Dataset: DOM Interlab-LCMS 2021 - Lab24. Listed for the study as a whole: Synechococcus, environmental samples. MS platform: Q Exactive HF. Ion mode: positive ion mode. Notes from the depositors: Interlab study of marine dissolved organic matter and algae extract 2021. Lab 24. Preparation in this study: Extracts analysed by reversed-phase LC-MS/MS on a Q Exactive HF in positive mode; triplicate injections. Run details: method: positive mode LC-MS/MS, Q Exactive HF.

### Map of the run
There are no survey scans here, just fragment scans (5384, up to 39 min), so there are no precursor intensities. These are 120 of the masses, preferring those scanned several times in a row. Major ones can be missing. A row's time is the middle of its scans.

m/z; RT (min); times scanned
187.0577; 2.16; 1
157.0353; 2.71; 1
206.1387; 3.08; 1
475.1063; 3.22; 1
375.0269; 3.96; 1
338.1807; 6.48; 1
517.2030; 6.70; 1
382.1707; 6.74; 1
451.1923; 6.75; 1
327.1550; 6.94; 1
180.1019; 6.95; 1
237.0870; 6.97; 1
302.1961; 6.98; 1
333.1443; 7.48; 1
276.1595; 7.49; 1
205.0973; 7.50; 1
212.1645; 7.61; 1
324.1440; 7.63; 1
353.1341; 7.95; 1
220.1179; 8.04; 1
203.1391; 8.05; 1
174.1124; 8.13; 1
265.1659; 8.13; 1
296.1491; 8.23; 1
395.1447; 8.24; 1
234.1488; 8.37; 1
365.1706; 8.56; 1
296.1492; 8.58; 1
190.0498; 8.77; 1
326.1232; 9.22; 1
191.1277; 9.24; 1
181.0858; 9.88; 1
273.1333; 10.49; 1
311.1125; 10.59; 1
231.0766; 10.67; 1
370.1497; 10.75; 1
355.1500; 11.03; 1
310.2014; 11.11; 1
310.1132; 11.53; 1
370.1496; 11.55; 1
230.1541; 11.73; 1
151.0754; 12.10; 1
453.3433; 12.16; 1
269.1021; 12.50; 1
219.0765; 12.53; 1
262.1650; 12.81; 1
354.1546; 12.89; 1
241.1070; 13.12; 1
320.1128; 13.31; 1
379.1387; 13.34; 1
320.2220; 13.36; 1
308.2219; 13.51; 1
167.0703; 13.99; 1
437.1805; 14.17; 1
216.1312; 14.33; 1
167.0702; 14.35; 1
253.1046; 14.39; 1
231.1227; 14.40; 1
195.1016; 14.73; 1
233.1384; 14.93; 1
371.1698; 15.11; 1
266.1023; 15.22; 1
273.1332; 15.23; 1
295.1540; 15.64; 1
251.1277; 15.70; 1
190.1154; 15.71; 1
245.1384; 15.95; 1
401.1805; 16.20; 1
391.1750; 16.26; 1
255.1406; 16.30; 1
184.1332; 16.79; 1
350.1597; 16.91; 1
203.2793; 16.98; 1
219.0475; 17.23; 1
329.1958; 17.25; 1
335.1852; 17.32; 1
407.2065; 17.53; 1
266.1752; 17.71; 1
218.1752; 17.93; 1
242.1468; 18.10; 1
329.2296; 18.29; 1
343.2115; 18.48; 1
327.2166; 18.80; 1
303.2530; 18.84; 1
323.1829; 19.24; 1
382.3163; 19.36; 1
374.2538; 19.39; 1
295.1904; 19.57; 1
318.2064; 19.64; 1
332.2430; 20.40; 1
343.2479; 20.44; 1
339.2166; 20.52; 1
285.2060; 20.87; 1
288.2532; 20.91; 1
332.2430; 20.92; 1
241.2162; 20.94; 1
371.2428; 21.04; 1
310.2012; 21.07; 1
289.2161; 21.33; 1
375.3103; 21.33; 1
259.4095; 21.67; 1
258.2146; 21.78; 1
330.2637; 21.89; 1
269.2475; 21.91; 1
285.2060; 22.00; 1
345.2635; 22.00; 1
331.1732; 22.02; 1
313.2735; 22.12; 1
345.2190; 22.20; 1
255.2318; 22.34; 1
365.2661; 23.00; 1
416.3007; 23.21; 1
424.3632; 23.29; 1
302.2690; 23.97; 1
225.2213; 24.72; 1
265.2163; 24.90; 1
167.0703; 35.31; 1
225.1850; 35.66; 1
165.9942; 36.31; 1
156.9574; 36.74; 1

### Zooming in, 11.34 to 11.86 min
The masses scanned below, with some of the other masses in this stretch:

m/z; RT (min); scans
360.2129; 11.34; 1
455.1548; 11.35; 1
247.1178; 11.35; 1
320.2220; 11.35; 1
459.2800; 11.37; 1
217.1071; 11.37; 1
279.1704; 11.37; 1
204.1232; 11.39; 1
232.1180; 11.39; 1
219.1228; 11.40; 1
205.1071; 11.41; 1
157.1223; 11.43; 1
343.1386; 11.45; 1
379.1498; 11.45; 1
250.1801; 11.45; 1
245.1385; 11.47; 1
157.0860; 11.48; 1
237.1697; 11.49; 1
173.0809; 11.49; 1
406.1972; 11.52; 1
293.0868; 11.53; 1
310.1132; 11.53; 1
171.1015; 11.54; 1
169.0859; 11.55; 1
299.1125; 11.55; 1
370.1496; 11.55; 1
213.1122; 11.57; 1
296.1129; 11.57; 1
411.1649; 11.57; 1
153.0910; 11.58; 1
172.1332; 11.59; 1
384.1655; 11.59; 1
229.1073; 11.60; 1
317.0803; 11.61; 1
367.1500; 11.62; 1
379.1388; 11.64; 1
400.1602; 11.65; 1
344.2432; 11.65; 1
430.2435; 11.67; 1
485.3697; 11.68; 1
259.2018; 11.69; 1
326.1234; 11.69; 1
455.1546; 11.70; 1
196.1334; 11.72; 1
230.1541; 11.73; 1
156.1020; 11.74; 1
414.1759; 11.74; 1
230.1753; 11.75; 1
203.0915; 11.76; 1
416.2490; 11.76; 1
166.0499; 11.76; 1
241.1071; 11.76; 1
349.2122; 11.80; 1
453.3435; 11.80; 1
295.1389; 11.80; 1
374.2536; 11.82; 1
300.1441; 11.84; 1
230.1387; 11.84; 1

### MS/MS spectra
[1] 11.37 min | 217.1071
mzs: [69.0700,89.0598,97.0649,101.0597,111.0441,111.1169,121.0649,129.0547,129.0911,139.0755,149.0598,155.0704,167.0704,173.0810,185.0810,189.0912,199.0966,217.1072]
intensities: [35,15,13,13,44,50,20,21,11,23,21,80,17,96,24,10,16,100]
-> Best ion formula, uncertain: C10H17O5+. Estimated probability 0.81.
Peaks: 217.1072 = precursor; 199.0966 = C10H15O4+ (loss of H2O); 185.0810 = C9H13O4+ (loss of CH4O); 173.0810 = C8H13O4+ (loss of C2H4O); 167.0704 = C9H11O3+; 155.0704 = C8H11O3+ (loss of C2H6O2); 149.0598 = C9H9O2+; 139.0755 = C8H11O2+ (loss of C2H6O3); 129.0911 = C7H13O2+ (loss of C3H4O3); 129.0547 = C6H9O3+ (loss of C4H8O2); 121.0649 = C8H9O+; 111.1169 = C8H15+; 111.0441 = C6H7O2+; 101.0597 = C5H9O2+; 97.0649 = C6H9O+; 89.0598 = C4H9O2+; 69.0700 = C5H9+

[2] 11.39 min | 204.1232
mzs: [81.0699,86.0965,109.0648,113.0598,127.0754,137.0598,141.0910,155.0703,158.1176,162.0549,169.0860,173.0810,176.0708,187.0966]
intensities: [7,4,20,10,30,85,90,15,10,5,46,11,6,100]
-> Ion formula C9H18NO4+; adduct and structure open. Estimated probability 1.00.
Peaks: 187.0966 = C9H15O4+ (loss of NH3); 173.0810 = C8H13O4+ (loss of CH5N); 169.0860 = C9H13O3+ (loss of H2O + NH3); 158.1176 = C8H16NO2+ (loss of CH2O2); 155.0703 = C8H11O3+; 141.0910 = C8H13O2+ (loss of CH5NO2); 137.0598 = C8H9O2+; 127.0754 = C7H11O2+ (loss of C2H7NO2); 113.0598 = C6H9O2+ (loss of C3H9NO2); 109.0648 = C7H9O+; 81.0699 = C6H9+

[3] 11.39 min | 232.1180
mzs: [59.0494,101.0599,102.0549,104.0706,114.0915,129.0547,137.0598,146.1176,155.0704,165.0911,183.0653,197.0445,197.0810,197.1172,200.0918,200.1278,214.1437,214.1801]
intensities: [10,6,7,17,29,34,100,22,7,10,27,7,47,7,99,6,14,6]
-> Ion formula C10H18NO5+; adduct and structure open. Estimated probability 1.00.
Peaks: 200.0918 = C9H14NO4+ (loss of CH4O); 197.0810 = C10H13O4+ (loss of H2O + NH3); 183.0653 = C9H11O4+; 155.0704 = C8H11O3+ (loss of C2H7NO2); 137.0598 = C8H9O2+; 129.0547 = C6H9O3+; 101.0599 = C5H9O2+; 59.0494 = C3H7O+

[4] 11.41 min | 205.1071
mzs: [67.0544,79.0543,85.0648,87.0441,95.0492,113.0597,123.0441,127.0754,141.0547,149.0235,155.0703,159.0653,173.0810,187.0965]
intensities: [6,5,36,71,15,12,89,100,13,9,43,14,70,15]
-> Likely formula C9H16O5 ([M+H]+, ion C9H17O5+). Estimated probability 0.98.
Peaks: 187.0965 = C9H15O4+ (loss of H2O); 173.0810 = C8H13O4+ (loss of CH4O); 159.0653 = C7H11O4+ (loss of C2H6O); 155.0703 = C8H11O3+; 141.0547 = C7H9O3+; 127.0754 = C7H11O2+ (loss of C2H6O3); 123.0441 = C7H7O2+; 113.0597 = C6H9O2+ (loss of C3H8O3); 95.0492 = C6H7O+; 87.0441 = C4H7O2+; 85.0648 = C5H9O+; 79.0543 = C6H7+; 67.0544 = C5H7+

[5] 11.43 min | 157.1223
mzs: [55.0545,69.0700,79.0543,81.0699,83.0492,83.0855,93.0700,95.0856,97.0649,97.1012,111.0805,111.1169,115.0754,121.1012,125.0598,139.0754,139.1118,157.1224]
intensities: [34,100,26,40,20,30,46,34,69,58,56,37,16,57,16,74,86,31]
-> Likely formula C9H16O2 ([M+H]+, ion C9H17O2+). Estimated probability 0.97.
Peaks: 157.1224 = precursor; 139.1118 = C9H15O+ (loss of H2O); 121.1012 = C9H13+ (loss of 2 H2O); 115.0754 = C6H11O2+ (loss of C3H6); 111.1169 = C8H15+ (loss of CH2O2); 111.0805 = C7H11O+ (loss of C2H6O); 97.1012 = C7H13+ (loss of C2H4O2); 97.0649 = C6H9O+ (loss of C3H8O); 95.0856 = C7H11+ (loss of C2H6O2); 93.0700 = C7H9+; 83.0855 = C6H11+ (loss of C3H6O2); 83.0492 = C5H7O+ (loss of C4H10O); 81.0699 = C6H9+ (loss of C3H8O2); 79.0543 = C6H7+; 69.0700 = C5H9+ (loss of C4H8O2); 55.0545 = C4H7+

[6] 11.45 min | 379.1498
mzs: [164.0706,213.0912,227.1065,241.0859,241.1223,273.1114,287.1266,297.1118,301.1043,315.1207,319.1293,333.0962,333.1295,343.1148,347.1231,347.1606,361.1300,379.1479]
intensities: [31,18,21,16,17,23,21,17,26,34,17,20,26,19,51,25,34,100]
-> Likely calcium adduct ion: CaC18H29NO3S+. Estimated probability 0.58.

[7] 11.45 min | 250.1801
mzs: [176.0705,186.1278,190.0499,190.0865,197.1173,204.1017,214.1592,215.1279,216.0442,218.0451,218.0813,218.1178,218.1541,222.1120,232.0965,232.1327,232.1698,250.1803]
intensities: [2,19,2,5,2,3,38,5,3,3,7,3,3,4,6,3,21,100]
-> Likely formula C15H23NO2 ([M+H]+, ion C15H24NO2+). Estimated probability 0.85.
Peaks: 250.1803 = precursor; 232.1698 = C15H22NO+ (loss of H2O); 218.1541 = C14H20NO+ (loss of CH4O); 214.1592 = C15H20N+ (loss of 2 H2O); 186.1278 = C13H16N+

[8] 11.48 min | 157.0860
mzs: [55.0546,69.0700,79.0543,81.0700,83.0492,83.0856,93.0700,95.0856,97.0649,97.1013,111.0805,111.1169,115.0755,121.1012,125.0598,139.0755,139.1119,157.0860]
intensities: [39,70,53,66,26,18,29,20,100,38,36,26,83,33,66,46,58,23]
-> Ion formula C8H13O3+; adduct and structure open. Estimated probability 1.00.
Peaks: 157.0860 = precursor; 139.0755 = C8H11O2+ (loss of H2O); 125.0598 = C7H9O2+ (loss of CH4O); 115.0755 = C6H11O2+ (loss of C2H2O); 111.0805 = C7H11O+ (loss of CH2O2); 97.0649 = C6H9O+ (loss of C2H4O2); 95.0856 = C7H11+ (loss of CH2O3); 93.0700 = C7H9+ (loss of CH2O2 + H2O); 83.0856 = C6H11+ (loss of C2H2O3); 83.0492 = C5H7O+ (loss of C3H6O2); 81.0700 = C6H9+ (loss of C2H4O3); 79.0543 = C6H7+ (loss of C2H6O3); 69.0700 = C5H9+ (loss of C3H4O3); 55.0546 = C4H7+

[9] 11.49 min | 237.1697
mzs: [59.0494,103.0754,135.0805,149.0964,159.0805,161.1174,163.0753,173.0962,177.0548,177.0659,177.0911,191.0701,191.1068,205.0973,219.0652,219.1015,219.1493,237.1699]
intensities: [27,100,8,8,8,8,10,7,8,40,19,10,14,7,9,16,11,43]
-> Likely formula C11H24O5 ([M+H]+, ion C11H25O5+). Estimated probability 0.96. Class: Organooxygen compounds.
Peaks: 237.1699 = precursor; 161.1174 = C8H17O3+ (loss of C3H8O2); 149.0964 = C10H13O+; 135.0805 = C9H11O+; 103.0754 = C5H11O2+; 59.0494 = C3H7O+

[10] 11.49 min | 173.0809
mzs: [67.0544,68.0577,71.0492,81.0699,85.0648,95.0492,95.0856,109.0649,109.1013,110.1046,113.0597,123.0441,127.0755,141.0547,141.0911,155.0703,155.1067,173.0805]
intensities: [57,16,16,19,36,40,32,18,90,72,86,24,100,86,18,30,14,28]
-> Likely formula C8H12O4 ([M+H]+, ion C8H13O4+). Estimated probability 0.86.
Peaks: 173.0805 = precursor; 155.0703 = C8H11O3+ (loss of H2O); 141.0547 = C7H9O3+ (loss of CH4O); 127.0755 = C7H11O2+ (loss of CH2O2); 123.0441 = C7H7O2+; 113.0597 = C6H9O2+ (loss of C2H4O2); 109.0649 = C7H9O+ (loss of CH2O2 + H2O); 95.0856 = C7H11+ (loss of CH2O4); 95.0492 = C6H7O+ (loss of C2H6O3); 85.0648 = C5H9O+ (loss of C3H4O3); 81.0699 = C6H9+ (loss of C2H4O4); 71.0492 = C4H7O+; 67.0544 = C5H7+

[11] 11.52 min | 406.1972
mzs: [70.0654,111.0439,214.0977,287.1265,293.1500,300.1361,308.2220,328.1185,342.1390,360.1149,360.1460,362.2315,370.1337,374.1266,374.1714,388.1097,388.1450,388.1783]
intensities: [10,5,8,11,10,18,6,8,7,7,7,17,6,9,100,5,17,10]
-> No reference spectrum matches. Formula candidates: C20H28N3O6+, score 0.51. The first would be C20H27N3O6 as [M+H]+. Under C20H28N3O6+: fragment formulas: 374.1714 C19H24N3O5+, 328.1185 C18H18NO5+, 293.1500 C15H21N2O4+, 214.0977 C12H12N3O+, 111.0439 C6H7O2+, 70.0654 C4H8N+. Mass differences fit CH4O to 374.1714.

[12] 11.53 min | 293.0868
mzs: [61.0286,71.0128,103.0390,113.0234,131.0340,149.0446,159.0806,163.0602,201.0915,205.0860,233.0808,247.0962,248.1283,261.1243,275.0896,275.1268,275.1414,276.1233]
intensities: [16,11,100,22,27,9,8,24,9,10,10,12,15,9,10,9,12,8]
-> Best ion formula, uncertain: C11H17O9+. Estimated probability 0.51.
Peaks: 163.0602 = C6H11O5+; 149.0446 = C5H9O5+; 131.0340 = C5H7O4+; 113.0234 = C5H5O3+; 103.0390 = C4H7O3+; 71.0128 = C3H3O2+; 61.0286 = C2H5O2+

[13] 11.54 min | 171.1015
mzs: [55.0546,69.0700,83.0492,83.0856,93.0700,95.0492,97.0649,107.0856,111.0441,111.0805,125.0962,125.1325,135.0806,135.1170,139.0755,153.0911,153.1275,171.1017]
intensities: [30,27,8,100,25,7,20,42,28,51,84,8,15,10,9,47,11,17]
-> Likely formula C9H14O3 ([M+H]+, ion C9H15O3+). Estimated probability 0.88.
Peaks: 171.1017 = precursor; 153.0911 = C9H13O2+ (loss of H2O); 139.0755 = C8H11O2+ (loss of CH4O); 135.0806 = C9H11O+ (loss of 2 H2O); 125.0962 = C8H13O+ (loss of CH2O2); 111.0805 = C7H11O+ (loss of C2H4O2); 111.0441 = C6H7O2+ (loss of C3H8O); 107.0856 = C8H11+ (loss of CH2O2 + H2O); 97.0649 = C6H9O+ (loss of C3H6O2); 95.0492 = C6H7O+ (loss of C3H8O2); 93.0700 = C7H9+ (loss of C2H6O3); 83.0856 = C6H11+ (loss of C3H4O3); 83.0492 = C5H7O+ (loss of C4H8O2); 69.0700 = C5H9+; 55.0546 = C4H7+

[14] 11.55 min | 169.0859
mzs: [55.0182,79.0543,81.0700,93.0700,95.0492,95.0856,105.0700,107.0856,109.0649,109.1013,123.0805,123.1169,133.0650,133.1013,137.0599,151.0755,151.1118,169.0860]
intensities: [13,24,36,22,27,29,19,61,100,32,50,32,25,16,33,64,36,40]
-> Ion formula C9H13O3+; adduct and structure open. Estimated probability 1.00.
Peaks: 169.0860 = precursor; 151.0755 = C9H11O2+ (loss of H2O); 137.0599 = C8H9O2+ (loss of CH4O); 133.0650 = C9H9O+ (loss of 2 H2O); 123.0805 = C8H11O+ (loss of CH2O2); 109.0649 = C7H9O+ (loss of C2H4O2); 107.0856 = C8H11+ (loss of CH2O3); 105.0700 = C8H9+ (loss of CH2O2 + H2O); 95.0856 = C7H11+ (loss of C2H2O3); 95.0492 = C6H7O+ (loss of C3H6O2); 93.0700 = C7H9+ (loss of C2H4O3); 81.0700 = C6H9+ (loss of C3H4O3); 79.0543 = C6H7+ (loss of C3H6O3); 55.0182 = C3H3O+

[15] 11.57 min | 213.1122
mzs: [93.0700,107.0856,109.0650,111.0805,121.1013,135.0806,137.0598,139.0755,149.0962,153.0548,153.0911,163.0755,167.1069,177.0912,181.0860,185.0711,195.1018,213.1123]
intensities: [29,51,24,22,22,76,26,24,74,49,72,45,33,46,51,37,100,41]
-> Ion formula C11H17O4+; adduct and structure open. Estimated probability 1.00.
Peaks: 213.1123 = precursor; 195.1018 = C11H15O3+ (loss of H2O); 181.0860 = C10H13O3+ (loss of CH4O); 177.0912 = C11H13O2+ (loss of 2 H2O); 167.1069 = C10H15O2+ (loss of CH2O2); 163.0755 = C10H11O2+; 153.0911 = C9H13O2+ (loss of C2H4O2); 153.0548 = C8H9O3+ (loss of C3H8O); 149.0962 = C10H13O+ (loss of CH2O2 + H2O); 139.0755 = C8H11O2+ (loss of C3H6O2); 137.0598 = C8H9O2+ (loss of C3H8O2); 135.0806 = C9H11O+ (loss of C2H6O3); 121.1013 = C9H13+ (loss of C2H4O4); 111.0805 = C7H11O+; 109.0650 = C7H9O+; 107.0856 = C8H11+; 93.0700 = C7H9+

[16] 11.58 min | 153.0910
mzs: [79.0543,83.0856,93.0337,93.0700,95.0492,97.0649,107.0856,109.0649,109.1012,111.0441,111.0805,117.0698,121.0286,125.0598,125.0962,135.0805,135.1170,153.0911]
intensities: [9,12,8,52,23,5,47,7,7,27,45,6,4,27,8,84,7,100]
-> Ion formula C9H13O2+; adduct and structure open. Estimated probability 1.00.
Peaks: 153.0911 = precursor; 135.0805 = C9H11O+ (loss of H2O); 125.0962 = C8H13O+ (loss of CO); 125.0598 = C7H9O2+ (loss of C2H4); 117.0698 = C9H9+ (loss of 2 H2O); 111.0805 = C7H11O+ (loss of C2H2O); 111.0441 = C6H7O2+ (loss of C3H6); 109.1012 = C8H13+ (loss of CO2); 109.0649 = C7H9O+ (loss of C2H4O); 107.0856 = C8H11+ (loss of CH2O2); 97.0649 = C6H9O+ (loss of C3H4O); 95.0492 = C6H7O+ (loss of C3H6O); 93.0700 = C7H9+ (loss of C2H4O2); 93.0337 = C6H5O+ (loss of C3H8O); 83.0856 = C6H11+ (loss of C3H2O2); 79.0543 = C6H7+ (loss of C3H6O2)

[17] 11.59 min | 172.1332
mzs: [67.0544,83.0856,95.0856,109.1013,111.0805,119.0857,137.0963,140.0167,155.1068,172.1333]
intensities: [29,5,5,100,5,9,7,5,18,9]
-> Ion formula C9H18NO2+; adduct and structure open. May be an in-source fragment. Estimated probability 1.00.
Peaks: 172.1333 = precursor; 155.1068 = C9H15O2+ (loss of NH3); 137.0963 = C9H13O+ (loss of H2O + NH3); 119.0857 = C9H11+ (loss of 2 H2O + NH3); 111.0805 = C7H11O+ (loss of C2H7NO); 109.1013 = C8H13+ (loss of CH5NO2); 95.0856 = C7H11+ (loss of C2H7NO2); 83.0856 = C6H11+ (loss of C3H7NO2); 67.0544 = C5H7+

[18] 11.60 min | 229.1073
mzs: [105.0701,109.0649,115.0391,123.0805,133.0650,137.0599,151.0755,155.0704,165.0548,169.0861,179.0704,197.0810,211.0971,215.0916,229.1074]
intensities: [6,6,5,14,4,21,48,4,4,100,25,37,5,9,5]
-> Likely formula C11H16O5 ([M+H]+, ion C11H17O5+). Estimated probability 0.99.
Peaks: 229.1074 = precursor; 215.0916 = C10H15O5+ (loss of CH2); 211.0971 = C11H15O4+ (loss of H2O); 197.0810 = C10H13O4+ (loss of CH4O); 179.0704 = C10H11O3+; 169.0861 = C9H13O3+ (loss of C2H4O2); 165.0548 = C9H9O3+; 155.0704 = C8H11O3+ (loss of C3H6O2); 151.0755 = C9H11O2+ (loss of C2H6O3); 137.0599 = C8H9O2+ (loss of C3H8O3); 133.0650 = C9H9O+; 123.0805 = C8H11O+; 115.0391 = C5H7O3+; 109.0649 = C7H9O+; 105.0701 = C8H9+

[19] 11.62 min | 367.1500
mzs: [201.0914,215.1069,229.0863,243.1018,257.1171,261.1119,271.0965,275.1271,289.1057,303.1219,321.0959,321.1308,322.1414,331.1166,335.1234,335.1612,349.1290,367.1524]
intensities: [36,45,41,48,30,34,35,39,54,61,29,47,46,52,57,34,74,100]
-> Best ion formula, uncertain: C17H23N2O7+. This ion alone may not settle the call. Estimated probability 0.72.
Peaks: 367.1524 = precursor; 335.1234 = C16H19N2O6+ (loss of CH4O); 275.1271 = C16H19O4+ (loss of CH4N2O3); 271.0965 = C16H15O4+; 261.1119 = C15H17O4+; 257.1171 = C16H17O3+; 243.1018 = C15H15O3+; 229.0863 = C14H13O3+; 215.1069 = C14H15O2+; 201.0914 = C13H13O2+

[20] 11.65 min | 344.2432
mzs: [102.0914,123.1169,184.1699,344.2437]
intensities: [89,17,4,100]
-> Likely formula C18H33NO5 ([M+H]+, ion C18H34NO5+). Estimated probability 0.94.
Peaks: 344.2437 = precursor; 184.1699 = C11H22NO+; 123.1169 = C9H15+; 102.0914 = C5H12NO+
Candidates for C18H33NO5 [M+H]+, with the chance of each: CCCOC(=O)CCC(=O)OC1CC(C)(C)N(CCO)C(C)(C)C1 (in silico), p=0.07; CC(C)OC(=O)CCC(=O)OC1CC(C)(C)N(CCO)C(C)(C)C1 (in silico), p=0.04; something else, p=0.89

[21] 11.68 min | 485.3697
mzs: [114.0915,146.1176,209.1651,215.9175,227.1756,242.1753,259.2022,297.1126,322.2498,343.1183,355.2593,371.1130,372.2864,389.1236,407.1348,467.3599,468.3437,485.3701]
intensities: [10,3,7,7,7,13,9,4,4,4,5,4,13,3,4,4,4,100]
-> Likely formula C25H48N4O5 ([M+H]+, ion C25H49N4O5+). Estimated probability 0.97.
Peaks: 485.3701 = precursor; 468.3437 = C25H46N3O5+ (loss of NH3); 467.3599 = C25H47N4O4+ (loss of H2O); 372.2864 = C19H38N3O4+; 355.2593 = C19H35N2O4+; 322.2498 = C18H32N3O2+; 259.2022 = C13H27N2O3+; 242.1753 = C13H24NO3+; 227.1756 = C12H23N2O2+; 209.1651 = C12H21N2O+; 146.1176 = C7H16NO2+; 114.0915 = C6H12NO+

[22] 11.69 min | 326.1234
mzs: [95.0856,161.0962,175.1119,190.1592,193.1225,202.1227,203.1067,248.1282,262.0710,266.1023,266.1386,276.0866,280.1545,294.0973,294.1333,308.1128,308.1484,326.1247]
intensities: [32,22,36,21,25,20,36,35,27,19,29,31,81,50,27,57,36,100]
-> Best ion formula, uncertain: C15H20NO7+. Estimated probability 0.75.
Peaks: 326.1247 = precursor; 308.1128 = C15H18NO6+ (loss of H2O); 294.0973 = C14H16NO6+ (loss of CH4O); 276.0866 = C14H14NO5+; 266.1023 = C13H16NO5+ (loss of C2H4O2); 262.0710 = C13H12NO5+; 248.1282 = C14H18NO3+ (loss of CH2O4); 203.1067 = C13H15O2+; 202.1227 = C13H16NO+; 193.1225 = C12H17O2+; 175.1119 = C12H15O+; 161.0962 = C11H13O+; 95.0856 = C7H11+

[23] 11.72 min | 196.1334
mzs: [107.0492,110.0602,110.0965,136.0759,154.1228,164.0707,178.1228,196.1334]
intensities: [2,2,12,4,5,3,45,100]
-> Ion formula C11H18NO2+; adduct and structure open. Estimated probability 0.97.
Peaks: 196.1334 = precursor; 178.1228 = C11H16NO+ (loss of H2O); 154.1228 = C9H16NO+ (loss of C2H2O); 136.0759 = C8H10NO+ (loss of C3H8O); 110.0965 = C7H12N+ (loss of C4H6O2); 110.0602 = C6H8NO+ (loss of C5H10O); 107.0492 = C7H7O+ (loss of C4H11NO)

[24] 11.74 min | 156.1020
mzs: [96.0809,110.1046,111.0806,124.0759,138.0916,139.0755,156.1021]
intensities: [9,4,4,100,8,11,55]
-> Likely formula C8H13NO2 ([M+H]+, ion C8H14NO2+). Estimated probability 0.83.
Peaks: 156.1021 = precursor; 139.0755 = C8H11O2+ (loss of NH3); 138.0916 = C8H12NO+ (loss of H2O); 124.0759 = C7H10NO+ (loss of CH4O); 111.0806 = C7H11O+ (loss of CH3NO); 96.0809 = C6H10N+ (loss of C2H4O2)

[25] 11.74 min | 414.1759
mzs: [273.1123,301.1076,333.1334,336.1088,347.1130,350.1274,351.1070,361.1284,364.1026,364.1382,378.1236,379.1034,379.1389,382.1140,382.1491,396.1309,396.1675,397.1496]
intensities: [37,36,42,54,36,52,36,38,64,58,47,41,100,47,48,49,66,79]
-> Ion formula C19H28NO9+; adduct and structure open. Estimated probability 0.92.
Peaks: 397.1496 = C19H25O9+ (loss of NH3); 382.1491 = C18H24NO8+ (loss of CH4O); 379.1389 = C19H23O8+ (loss of H2O + NH3); 361.1284 = C19H21O7+ (loss of 2 H2O + NH3); 351.1070 = C17H19O8+; 347.1130 = C18H19O7+; 336.1088 = C16H18NO7+; 333.1334 = C18H21O6+; 301.1076 = C17H17O5+; 273.1123 = C16H17O4+

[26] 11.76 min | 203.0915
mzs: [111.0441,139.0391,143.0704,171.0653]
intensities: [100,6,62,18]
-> Likely formula C9H14O5 ([M+H]+, ion C9H15O5+). Estimated probability 0.99.
Peaks: 171.0653 = C8H11O4+ (loss of CH4O); 143.0704 = C7H11O3+ (loss of C2H4O2); 139.0391 = C7H7O3+; 111.0441 = C6H7O2+ (loss of C3H8O3)
Candidates for C9H14O5 [M+H]+, with the chance of each: dimethyl 4-oxoheptanedioate, COC(=O)CCC(=O)CCC(=O)OC, p=0.14; something else, p=0.86

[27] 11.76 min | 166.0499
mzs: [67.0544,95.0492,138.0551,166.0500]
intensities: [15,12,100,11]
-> Ion formula C8H8NO3+; adduct and structure open. Estimated probability 0.99.
Peaks: 166.0500 = precursor; 138.0551 = C7H8NO2+ (loss of CO); 95.0492 = C6H7O+ (loss of C2HNO2); 67.0544 = C5H7+ (loss of C3HNO3)

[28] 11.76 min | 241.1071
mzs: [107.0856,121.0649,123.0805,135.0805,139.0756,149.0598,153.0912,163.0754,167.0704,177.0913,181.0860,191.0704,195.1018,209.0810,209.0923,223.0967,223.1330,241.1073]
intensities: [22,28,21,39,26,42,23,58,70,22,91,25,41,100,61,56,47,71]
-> Likely formula C12H16O5 ([M+H]+, ion C12H17O5+). Estimated probability 0.86.
Peaks: 241.1073 = precursor; 223.0967 = C12H15O4+ (loss of H2O); 209.0810 = C11H13O4+ (loss of CH4O); 195.1018 = C11H15O3+ (loss of CH2O2); 191.0704 = C11H11O3+; 181.0860 = C10H13O3+ (loss of C2H4O2); 177.0913 = C11H13O2+ (loss of CH2O2 + H2O); 167.0704 = C9H11O3+ (loss of C3H6O2); 163.0754 = C10H11O2+ (loss of C2H6O3); 153.0912 = C9H13O2+ (loss of C3H4O3); 149.0598 = C9H9O2+ (loss of C3H8O3); 139.0756 = C8H11O2+; 135.0805 = C9H11O+; 123.0805 = C8H11O+; 121.0649 = C8H9O+; 107.0856 = C8H11+

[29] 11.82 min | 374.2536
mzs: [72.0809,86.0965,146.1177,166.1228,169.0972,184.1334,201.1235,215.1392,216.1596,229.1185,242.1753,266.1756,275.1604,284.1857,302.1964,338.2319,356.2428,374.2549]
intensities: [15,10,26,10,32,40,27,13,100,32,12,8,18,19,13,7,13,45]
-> Likely formula C19H35NO6 ([M+H]+, ion C19H36NO6+). Estimated probability 0.83.
Peaks: 374.2549 = precursor; 356.2428 = C19H34NO5+ (loss of H2O); 338.2319 = C19H32NO4+ (loss of 2 H2O); 302.1964 = C15H28NO5+ (loss of C4H8O); 284.1857 = C15H26NO4+ (loss of C4H10O2); 242.1753 = C13H24NO3+; 216.1596 = C11H22NO3+; 184.1334 = C10H18NO2+; 166.1228 = C10H16NO+; 146.1177 = C7H16NO2+; 86.0965 = C5H12N+; 72.0809 = C4H10N+

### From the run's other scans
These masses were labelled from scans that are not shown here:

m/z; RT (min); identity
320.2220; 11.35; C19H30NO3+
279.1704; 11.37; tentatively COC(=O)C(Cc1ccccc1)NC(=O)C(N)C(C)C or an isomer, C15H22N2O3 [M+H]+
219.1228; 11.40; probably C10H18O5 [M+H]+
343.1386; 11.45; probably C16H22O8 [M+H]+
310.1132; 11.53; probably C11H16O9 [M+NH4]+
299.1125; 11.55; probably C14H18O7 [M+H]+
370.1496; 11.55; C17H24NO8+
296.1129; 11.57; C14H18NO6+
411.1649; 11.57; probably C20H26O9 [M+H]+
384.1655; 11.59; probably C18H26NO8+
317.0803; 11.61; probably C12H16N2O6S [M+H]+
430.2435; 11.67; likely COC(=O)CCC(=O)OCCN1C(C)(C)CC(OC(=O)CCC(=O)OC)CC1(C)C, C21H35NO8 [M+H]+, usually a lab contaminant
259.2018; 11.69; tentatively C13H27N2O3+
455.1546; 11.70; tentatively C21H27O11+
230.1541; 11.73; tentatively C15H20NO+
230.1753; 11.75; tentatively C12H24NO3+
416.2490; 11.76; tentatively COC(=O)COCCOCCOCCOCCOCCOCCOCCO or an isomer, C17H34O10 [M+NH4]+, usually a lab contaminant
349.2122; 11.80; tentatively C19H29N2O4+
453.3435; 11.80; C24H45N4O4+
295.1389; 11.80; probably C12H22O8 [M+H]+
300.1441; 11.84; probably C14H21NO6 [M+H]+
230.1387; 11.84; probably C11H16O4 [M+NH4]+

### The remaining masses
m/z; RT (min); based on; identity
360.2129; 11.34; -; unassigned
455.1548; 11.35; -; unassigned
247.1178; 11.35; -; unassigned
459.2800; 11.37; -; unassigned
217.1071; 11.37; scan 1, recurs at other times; tentatively C10H17O5+ (perhaps background, or a peak's tail)
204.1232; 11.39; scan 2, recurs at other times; C9H18NO4+ (perhaps background, or a peak's tail)
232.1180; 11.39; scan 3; C10H18NO5+
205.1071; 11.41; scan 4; probably C9H16O5 [M+H]+
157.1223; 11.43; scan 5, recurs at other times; probably C9H16O2 [M+H]+ (perhaps background, or a peak's tail)
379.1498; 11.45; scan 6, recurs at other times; probably a calcium adduct ion (perhaps background, or a peak's tail)
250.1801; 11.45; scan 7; probably C15H23NO2 [M+H]+
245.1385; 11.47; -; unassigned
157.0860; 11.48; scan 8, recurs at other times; C8H13O3+ (perhaps background, or a peak's tail)
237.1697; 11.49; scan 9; probably C11H24O5 [M+H]+
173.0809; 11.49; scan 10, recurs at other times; probably C8H12O4 [M+H]+ (perhaps background, or a peak's tail)
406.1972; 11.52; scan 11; unassigned
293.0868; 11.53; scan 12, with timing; probably [M+H]+ of the molecule that gives 310.1132 (C11H16O9)
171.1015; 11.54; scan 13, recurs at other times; probably C9H14O3 [M+H]+ (perhaps background, or a peak's tail)
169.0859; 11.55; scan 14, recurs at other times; C9H13O3+ (perhaps background, or a peak's tail)
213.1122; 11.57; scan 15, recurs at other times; C11H17O4+ (perhaps background, or a peak's tail)
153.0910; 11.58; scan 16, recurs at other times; C9H13O2+ (perhaps background, or a peak's tail)
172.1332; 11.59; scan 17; C9H18NO2+
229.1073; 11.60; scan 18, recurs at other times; probably C11H16O5 [M+H]+ (perhaps background, or a peak's tail)
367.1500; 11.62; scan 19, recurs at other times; tentatively C17H23N2O7+ (perhaps background, or a peak's tail)
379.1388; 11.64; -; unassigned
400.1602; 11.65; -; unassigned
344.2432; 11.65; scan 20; probably C18H33NO5 [M+H]+
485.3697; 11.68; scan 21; probably C25H48N4O5 [M+H]+
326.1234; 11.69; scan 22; tentatively C15H20NO7+
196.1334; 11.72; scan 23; C11H18NO2+
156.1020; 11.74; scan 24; probably C8H13NO2 [M+H]+
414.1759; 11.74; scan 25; C19H28NO9+
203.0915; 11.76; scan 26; probably C9H14O5 [M+H]+
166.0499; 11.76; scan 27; C8H8NO3+
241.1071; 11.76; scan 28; probably C12H16O5 [M+H]+
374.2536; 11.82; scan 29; probably C19H35NO6 [M+H]+

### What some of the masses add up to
- At 11.53 min, 2 masses probably come from one molecule, C11H16O9: 310.1132 [M+NH4]+ and 293.0868 [M+H]+.